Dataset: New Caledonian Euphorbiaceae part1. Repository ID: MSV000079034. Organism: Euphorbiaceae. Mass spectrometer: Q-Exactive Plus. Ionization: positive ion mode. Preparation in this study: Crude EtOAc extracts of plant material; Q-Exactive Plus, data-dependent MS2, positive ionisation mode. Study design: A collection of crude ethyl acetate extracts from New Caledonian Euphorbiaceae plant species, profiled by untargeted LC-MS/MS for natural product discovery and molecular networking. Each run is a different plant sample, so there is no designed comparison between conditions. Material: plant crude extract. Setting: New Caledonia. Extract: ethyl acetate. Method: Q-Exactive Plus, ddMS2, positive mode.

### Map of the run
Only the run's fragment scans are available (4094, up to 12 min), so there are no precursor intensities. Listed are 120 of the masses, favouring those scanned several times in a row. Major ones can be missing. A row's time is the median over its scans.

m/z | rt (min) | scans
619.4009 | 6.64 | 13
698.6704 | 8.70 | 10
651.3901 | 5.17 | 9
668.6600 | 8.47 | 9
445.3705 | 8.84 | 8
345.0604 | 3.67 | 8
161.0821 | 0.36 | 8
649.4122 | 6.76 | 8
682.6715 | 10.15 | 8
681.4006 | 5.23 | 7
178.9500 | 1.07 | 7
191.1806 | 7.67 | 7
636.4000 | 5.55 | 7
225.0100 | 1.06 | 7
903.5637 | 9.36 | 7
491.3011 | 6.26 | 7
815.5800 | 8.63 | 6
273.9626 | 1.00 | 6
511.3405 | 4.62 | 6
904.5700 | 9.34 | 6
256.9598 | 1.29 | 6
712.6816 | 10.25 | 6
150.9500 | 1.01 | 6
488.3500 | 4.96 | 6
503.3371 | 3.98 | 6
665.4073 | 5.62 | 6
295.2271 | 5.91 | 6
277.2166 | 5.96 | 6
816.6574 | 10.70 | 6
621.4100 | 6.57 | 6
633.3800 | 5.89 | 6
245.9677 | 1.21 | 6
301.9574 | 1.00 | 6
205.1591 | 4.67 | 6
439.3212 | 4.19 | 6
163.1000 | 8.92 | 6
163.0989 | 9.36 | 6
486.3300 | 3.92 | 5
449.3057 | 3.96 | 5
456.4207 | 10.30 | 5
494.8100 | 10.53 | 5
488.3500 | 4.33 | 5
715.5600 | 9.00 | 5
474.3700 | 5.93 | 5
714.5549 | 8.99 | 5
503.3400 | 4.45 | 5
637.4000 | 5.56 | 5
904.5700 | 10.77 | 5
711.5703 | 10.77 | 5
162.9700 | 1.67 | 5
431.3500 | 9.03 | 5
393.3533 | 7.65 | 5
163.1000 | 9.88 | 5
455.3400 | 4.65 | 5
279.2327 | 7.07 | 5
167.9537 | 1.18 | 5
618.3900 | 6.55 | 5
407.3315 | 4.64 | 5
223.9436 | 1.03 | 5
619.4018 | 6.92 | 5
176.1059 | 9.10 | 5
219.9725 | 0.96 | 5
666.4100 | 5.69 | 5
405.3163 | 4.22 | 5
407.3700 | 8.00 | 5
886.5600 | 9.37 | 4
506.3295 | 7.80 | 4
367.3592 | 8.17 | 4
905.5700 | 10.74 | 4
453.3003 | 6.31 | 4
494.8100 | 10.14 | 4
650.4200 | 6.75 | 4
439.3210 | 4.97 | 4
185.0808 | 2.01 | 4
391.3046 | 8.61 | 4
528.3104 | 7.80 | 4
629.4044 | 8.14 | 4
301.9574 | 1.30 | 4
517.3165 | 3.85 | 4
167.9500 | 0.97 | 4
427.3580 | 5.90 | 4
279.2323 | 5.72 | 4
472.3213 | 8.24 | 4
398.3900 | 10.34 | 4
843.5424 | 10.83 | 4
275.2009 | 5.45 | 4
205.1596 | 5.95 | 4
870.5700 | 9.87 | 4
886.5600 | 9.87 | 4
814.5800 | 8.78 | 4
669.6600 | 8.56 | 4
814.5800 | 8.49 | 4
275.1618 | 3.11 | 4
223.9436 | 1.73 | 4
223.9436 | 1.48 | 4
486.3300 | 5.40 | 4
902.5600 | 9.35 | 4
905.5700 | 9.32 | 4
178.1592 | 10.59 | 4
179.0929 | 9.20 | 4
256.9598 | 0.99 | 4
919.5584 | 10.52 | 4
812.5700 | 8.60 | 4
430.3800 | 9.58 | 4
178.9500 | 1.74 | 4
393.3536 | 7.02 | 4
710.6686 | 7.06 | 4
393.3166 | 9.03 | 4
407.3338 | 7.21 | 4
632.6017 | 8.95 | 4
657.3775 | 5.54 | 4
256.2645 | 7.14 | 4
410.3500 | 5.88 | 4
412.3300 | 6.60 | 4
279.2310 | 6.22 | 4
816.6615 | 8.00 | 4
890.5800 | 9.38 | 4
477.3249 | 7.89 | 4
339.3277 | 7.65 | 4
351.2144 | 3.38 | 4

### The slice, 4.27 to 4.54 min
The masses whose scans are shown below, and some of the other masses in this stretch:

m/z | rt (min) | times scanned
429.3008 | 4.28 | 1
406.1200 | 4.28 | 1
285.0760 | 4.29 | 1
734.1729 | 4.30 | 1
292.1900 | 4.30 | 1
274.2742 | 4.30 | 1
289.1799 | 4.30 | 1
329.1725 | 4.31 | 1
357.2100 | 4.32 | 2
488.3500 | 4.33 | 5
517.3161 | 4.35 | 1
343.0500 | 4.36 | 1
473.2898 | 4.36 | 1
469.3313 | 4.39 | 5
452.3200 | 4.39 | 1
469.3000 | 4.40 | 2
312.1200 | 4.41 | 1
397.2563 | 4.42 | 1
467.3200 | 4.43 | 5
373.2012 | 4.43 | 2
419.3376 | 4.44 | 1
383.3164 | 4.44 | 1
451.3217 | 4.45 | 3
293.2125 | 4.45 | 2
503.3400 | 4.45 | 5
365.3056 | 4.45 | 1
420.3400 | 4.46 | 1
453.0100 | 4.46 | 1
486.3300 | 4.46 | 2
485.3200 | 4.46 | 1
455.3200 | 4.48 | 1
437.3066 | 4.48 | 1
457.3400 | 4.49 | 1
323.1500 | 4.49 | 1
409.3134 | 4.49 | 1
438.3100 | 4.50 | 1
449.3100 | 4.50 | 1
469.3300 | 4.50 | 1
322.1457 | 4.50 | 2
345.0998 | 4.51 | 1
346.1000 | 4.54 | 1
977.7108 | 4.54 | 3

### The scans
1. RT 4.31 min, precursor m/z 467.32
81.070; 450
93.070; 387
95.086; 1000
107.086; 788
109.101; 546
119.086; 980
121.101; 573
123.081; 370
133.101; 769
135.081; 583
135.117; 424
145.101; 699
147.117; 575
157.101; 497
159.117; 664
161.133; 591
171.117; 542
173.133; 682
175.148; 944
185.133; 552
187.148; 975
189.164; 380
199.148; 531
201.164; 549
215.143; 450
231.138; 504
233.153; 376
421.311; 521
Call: Low-mass fragments fit 173.133 C13H17+, 119.086 C9H11+, 109.101 C8H13+, 107.086 C8H11+, 95.086 C7H11+. No confident formula. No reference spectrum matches.

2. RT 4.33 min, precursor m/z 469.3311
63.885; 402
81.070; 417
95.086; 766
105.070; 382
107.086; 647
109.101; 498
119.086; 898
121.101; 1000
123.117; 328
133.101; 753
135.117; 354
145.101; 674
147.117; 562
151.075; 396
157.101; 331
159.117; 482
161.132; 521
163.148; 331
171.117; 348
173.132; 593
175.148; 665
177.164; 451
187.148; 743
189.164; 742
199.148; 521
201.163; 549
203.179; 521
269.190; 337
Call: [M+H]+ of C30H44O4; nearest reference O=C1CCC2(C)C(CCC3(C)C2C(=O)CC2=C4CC(C)(C(=O)O)CCC4(C)CCC23C)C1(C)C, or a close isomer.

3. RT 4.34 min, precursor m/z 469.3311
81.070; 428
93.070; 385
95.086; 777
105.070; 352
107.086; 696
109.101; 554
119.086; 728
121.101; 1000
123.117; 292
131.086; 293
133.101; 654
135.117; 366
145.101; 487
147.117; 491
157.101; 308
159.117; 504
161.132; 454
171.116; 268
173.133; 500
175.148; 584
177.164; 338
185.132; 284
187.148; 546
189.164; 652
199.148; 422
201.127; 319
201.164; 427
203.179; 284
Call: Assigned product ions: 189.164 C14H21+, 119.086 C9H11+, 107.086 C8H11+, 95.086 C7H11+. [M+H]+ of C30H44O4; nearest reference C1CC2C(C)(C)C(=O)CCC2(C)C2C(=O)CC3=C4CC(C)(C(=O)O)CCC4(C)CCC3(C)C12C, or a close isomer.

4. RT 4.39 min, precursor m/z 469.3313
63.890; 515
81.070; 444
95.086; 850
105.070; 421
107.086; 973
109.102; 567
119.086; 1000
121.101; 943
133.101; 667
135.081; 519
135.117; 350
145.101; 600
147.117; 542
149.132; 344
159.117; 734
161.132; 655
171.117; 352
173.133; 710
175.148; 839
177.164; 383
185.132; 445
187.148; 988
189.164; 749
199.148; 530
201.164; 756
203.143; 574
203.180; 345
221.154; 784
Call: Assigned ions: 189.164 C14H21+, 187.148 C14H19+, 175.148 C13H19+, 119.086 C9H11+, 107.086 C8H11+, 95.086 C7H11+. [M+H]+ of C30H44O4; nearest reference CC1(C(=O)O)CCC2(C)CCC3(C)C(=C2C1)CC(=O)C1C2(C)CCC(=O)C(C)(C)C2CCC13C, or a close isomer.

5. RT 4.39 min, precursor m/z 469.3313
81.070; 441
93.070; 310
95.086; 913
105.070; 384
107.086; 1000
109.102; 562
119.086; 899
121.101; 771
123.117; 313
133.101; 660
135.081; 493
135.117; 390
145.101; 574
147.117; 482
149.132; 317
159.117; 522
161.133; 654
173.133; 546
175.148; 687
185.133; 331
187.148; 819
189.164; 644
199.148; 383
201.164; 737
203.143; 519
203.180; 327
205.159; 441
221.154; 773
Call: Assigned product ions: 119.086 C9H11+, 107.086 C8H11+, 95.086 C7H11+. Level 3: C30H44O4 | [M+H]+ | CC1(C(=O)O)CCC2(C)CCC3(C)C(=C2C1)CC(=O)C1C2(C)CCC(=O)C(C)(C)C2CCC13C or isomer

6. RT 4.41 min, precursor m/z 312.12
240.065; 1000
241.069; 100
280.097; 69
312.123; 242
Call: No confident formula. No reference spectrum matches.

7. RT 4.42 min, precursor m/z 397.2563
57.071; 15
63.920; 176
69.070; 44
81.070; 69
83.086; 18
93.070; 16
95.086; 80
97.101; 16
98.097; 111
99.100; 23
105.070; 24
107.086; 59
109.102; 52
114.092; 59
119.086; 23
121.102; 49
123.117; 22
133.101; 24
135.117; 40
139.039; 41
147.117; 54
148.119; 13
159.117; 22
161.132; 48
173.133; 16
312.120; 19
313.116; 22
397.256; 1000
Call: Low-mass fragments fit 109.102 C8H13+, 107.086 C8H11+, 98.097 C6H12N+, 95.086 C7H11+, 81.070 C6H9+. No confident formula. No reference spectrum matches.

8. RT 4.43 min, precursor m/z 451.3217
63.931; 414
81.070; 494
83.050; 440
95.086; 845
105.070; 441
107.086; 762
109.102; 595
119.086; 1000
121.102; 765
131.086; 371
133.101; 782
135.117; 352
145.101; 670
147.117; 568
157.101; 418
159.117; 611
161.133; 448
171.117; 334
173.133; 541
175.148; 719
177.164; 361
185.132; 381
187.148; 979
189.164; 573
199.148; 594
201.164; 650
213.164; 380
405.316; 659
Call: Assigned product ions: 187.148 C14H19+, 175.148 C13H19+, 119.086 C9H11+, 107.086 C8H11+. C30H42O3, [M+H]+: Dysolenticin B or an isomer (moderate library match). C12CC=C3C(CCC4(C)C(C5=CC(C=C(C)C)OC5=O)CCC34C)C1(C)CCC(=O)C2(C)C. Belongs to Lipids and lipid-like molecules / Prenol lipids.

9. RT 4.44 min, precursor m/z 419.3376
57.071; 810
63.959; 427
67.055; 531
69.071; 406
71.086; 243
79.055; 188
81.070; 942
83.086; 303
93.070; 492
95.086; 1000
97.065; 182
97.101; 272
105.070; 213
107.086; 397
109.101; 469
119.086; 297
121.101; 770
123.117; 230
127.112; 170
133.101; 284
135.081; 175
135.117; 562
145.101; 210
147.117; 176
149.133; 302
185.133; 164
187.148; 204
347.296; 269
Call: Low-mass fragments fit 95.086 C7H11+, 93.070 C7H9+, 81.070 C6H9+, 67.055 C5H7+, 57.071 C4H9+. No confident formula. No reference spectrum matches.

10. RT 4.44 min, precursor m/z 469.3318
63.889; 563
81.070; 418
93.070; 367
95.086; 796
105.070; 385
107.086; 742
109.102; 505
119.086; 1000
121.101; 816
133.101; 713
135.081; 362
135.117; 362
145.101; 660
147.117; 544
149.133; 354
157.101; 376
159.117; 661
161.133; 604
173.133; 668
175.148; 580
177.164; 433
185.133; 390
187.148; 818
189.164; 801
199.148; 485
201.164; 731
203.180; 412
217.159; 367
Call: Assigned product ions: 189.164 C14H21+, 187.148 C14H19+, 173.133 C13H17+, 119.086 C9H11+, 107.086 C8H11+, 95.086 C7H11+. [M+H]+ of C30H44O4; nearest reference CC1(C(=O)O)CCC2(C)CCC3(C)C(=C2C1)CC(=O)C1C2(C)CCC(=O)C(C)(C)C2CCC13C, or a close isomer.

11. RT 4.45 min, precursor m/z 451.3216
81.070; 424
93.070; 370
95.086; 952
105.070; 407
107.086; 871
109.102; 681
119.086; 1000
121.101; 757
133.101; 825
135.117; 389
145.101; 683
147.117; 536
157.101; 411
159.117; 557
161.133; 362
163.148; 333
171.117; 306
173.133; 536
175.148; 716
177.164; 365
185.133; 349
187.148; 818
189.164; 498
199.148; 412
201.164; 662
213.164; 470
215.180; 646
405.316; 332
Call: Assigned product ions: 215.180 C16H23+, 201.164 C15H21+, 187.148 C14H19+, 175.148 C13H19+, 119.086 C9H11+, 107.086 C8H11+. C30H42O3, [M+H]+: Dysolenticin B or an isomer (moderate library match). CC(C)=CC1C=C(C2CCC3(C)C4=CCC5C(C)(C)C(=O)CCC5(C)C4CCC23C)C(=O)O1. Compound class: Lipids and lipid-like molecules / Prenol lipids.

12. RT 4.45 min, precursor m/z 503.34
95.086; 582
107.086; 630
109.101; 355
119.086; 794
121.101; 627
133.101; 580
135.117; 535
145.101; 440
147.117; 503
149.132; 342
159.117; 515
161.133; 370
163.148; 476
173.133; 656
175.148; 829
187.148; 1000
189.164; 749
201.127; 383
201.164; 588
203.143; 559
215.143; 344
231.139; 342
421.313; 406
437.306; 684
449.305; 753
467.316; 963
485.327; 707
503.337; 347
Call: Neutral losses: H4O2 (two waters) to 467.316. Formula C30H46O6, ion [M+H]+. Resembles ilexgeninA (CC1CCC2(C(=O)O)CCC3(C)C(=CCC4C5(C)CCC(O)C(C)(C(=O)O)C5CCC43C)C2C1(C)O) but not peak for peak; possibly an isomer. (Lipids and lipid-like molecules / Prenol lipids)

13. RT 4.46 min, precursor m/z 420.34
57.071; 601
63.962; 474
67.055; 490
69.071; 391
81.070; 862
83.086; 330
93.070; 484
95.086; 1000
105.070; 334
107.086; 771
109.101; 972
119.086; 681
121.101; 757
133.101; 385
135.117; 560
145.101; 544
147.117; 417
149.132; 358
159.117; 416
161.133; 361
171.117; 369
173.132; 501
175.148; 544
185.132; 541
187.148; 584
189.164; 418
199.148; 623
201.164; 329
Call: Best ion formula, uncertain: C23H47O6+. What was isolated is the M+1 isotope of that ion. Estimated probability 0.66.

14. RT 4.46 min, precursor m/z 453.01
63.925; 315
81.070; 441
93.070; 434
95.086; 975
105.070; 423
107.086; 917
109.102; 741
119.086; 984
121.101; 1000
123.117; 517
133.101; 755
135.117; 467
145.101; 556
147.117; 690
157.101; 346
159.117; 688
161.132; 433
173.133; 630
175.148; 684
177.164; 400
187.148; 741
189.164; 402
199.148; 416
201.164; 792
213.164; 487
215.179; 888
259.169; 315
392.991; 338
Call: Low-mass fragments fit 173.133 C13H17+, 119.086 C9H11+, 109.102 C8H13+, 107.086 C8H11+, 95.086 C7H11+. No confident formula. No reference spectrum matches.

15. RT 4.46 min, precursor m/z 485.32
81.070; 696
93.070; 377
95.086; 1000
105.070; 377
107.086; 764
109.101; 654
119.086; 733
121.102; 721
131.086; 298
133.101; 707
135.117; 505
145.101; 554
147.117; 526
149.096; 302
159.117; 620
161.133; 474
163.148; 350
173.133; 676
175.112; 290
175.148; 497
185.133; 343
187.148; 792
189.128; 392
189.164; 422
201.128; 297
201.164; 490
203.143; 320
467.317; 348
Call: Low-mass fragments fit 173.133 C13H17+, 119.086 C9H11+, 107.086 C8H11+, 95.086 C7H11+, 81.070 C6H9+. No confident formula. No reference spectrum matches.

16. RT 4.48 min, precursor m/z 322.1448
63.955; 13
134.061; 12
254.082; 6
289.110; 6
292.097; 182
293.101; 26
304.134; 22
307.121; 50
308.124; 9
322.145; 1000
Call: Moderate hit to Acronine, COc1cc2c(c3c1c(=O)c1ccccc1n3C)C=CC(C)(C)O2; C20H19NO3 as [M+H]+. The formula is firmer than the structure. (Quinolines and derivatives)

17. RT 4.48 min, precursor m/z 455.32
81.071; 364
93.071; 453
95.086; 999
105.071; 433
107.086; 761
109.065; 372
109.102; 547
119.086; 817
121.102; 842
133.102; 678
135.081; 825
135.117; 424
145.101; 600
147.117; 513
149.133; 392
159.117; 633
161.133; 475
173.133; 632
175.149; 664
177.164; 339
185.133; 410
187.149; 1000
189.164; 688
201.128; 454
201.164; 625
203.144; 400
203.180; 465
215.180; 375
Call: Low-mass fragments fit 173.133 C13H17+, 135.081 C9H11O+, 119.086 C9H11+, 107.086 C8H11+, 95.086 C7H11+. No confident formula. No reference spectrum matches.

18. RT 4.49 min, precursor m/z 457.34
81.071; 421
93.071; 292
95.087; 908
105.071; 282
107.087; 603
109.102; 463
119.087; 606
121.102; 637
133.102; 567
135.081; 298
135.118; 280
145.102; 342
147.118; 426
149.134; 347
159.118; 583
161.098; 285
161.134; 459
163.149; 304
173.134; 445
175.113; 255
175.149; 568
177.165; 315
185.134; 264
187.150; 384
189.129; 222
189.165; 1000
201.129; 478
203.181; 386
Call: Low-mass fragments fit 173.134 C13H17+, 149.134 C11H17+, 119.087 C9H11+, 109.102 C8H13+, 107.087 C8H11+. No confident formula. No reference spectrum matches.

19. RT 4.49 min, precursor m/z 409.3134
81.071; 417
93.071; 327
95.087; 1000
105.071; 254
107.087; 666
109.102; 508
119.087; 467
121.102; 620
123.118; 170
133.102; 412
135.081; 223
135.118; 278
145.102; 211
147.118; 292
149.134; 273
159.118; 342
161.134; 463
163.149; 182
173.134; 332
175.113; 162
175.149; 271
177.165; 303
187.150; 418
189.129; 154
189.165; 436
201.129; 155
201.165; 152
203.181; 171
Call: Low-mass fragments fit 173.134 C13H17+, 119.087 C9H11+, 109.102 C8H13+, 107.087 C8H11+, 95.087 C7H11+. No confident formula. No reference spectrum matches.

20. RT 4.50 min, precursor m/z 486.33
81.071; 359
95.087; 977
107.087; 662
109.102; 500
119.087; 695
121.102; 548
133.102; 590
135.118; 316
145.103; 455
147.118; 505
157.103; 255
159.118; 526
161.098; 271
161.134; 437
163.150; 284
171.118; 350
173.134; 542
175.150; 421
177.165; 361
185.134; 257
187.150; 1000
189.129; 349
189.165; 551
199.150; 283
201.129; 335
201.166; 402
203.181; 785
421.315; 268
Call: Best ion formula, uncertain: C30H45O5+. What was isolated is the M+1 isotope of that ion.

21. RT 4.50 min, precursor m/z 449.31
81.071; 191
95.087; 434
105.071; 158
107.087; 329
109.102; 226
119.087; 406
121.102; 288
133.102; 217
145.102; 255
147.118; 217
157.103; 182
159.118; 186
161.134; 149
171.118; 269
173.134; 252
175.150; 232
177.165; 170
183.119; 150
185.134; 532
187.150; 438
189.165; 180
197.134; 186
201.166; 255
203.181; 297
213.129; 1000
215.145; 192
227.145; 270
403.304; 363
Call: No confident formula. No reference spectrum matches.

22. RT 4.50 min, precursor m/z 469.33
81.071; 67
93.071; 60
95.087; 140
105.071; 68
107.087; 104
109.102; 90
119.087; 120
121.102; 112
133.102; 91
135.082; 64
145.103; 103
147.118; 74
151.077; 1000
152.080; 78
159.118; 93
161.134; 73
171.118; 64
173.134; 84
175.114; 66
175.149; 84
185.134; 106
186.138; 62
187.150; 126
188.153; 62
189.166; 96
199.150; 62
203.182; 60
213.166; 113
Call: Low-mass fragments fit 109.102 C8H13+, 105.071 C8H9+, 93.071 C7H9+. No confident formula. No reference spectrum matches.

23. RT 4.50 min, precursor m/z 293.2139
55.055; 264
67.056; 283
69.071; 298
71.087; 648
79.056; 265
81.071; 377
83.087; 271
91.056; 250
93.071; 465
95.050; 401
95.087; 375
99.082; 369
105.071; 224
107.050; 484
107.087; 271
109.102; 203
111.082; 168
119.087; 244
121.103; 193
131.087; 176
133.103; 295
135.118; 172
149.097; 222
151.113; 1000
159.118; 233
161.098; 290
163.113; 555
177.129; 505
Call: No confident formula. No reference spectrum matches.

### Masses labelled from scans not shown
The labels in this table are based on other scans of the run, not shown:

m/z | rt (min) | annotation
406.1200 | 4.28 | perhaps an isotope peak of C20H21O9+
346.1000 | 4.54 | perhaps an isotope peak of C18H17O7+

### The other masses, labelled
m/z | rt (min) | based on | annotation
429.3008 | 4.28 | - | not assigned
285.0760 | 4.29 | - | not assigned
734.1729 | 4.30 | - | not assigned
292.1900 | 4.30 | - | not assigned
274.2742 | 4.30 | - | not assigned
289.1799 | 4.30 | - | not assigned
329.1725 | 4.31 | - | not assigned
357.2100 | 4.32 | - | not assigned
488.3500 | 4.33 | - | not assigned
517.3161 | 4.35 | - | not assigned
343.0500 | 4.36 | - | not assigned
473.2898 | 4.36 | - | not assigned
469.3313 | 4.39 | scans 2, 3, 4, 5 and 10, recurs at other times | tentatively CC1(C(=O)O)CCC2(C)CCC3(C)C(=C2C1)CC(=O)C1C2(C)CCC(=O)C(C)(C)C2CCC13C or an isomer, C30H44O4 [M+H]+ (perhaps background, or a peak's tail)
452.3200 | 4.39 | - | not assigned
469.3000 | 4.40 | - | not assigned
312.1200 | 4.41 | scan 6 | not assigned
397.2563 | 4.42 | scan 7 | not assigned
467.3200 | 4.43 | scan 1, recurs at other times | not assigned (perhaps background, or a peak's tail)
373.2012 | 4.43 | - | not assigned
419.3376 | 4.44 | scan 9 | not assigned
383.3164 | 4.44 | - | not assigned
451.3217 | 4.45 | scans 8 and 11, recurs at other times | tentatively Dysolenticin B or an isomer, C30H42O3 [M+H]+ (perhaps background, or a peak's tail)
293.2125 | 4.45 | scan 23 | not assigned
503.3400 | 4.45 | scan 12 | tentatively ilexgeninA or an isomer, C30H46O6 [M+H]+
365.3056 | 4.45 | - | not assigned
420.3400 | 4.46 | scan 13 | perhaps an isotope peak of C23H47O6+
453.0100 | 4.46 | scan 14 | not assigned
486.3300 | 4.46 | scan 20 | perhaps an isotope peak of C30H45O5+
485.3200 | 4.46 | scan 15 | not assigned
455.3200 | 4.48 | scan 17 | not assigned
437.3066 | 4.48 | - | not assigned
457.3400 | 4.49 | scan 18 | not assigned
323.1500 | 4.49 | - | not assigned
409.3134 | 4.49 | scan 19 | not assigned
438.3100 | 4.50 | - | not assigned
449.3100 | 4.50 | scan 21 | not assigned
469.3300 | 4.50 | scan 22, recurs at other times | not assigned (perhaps background, or a peak's tail)
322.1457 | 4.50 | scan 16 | tentatively Acronine or an isomer, C20H19NO3 [M+H]+
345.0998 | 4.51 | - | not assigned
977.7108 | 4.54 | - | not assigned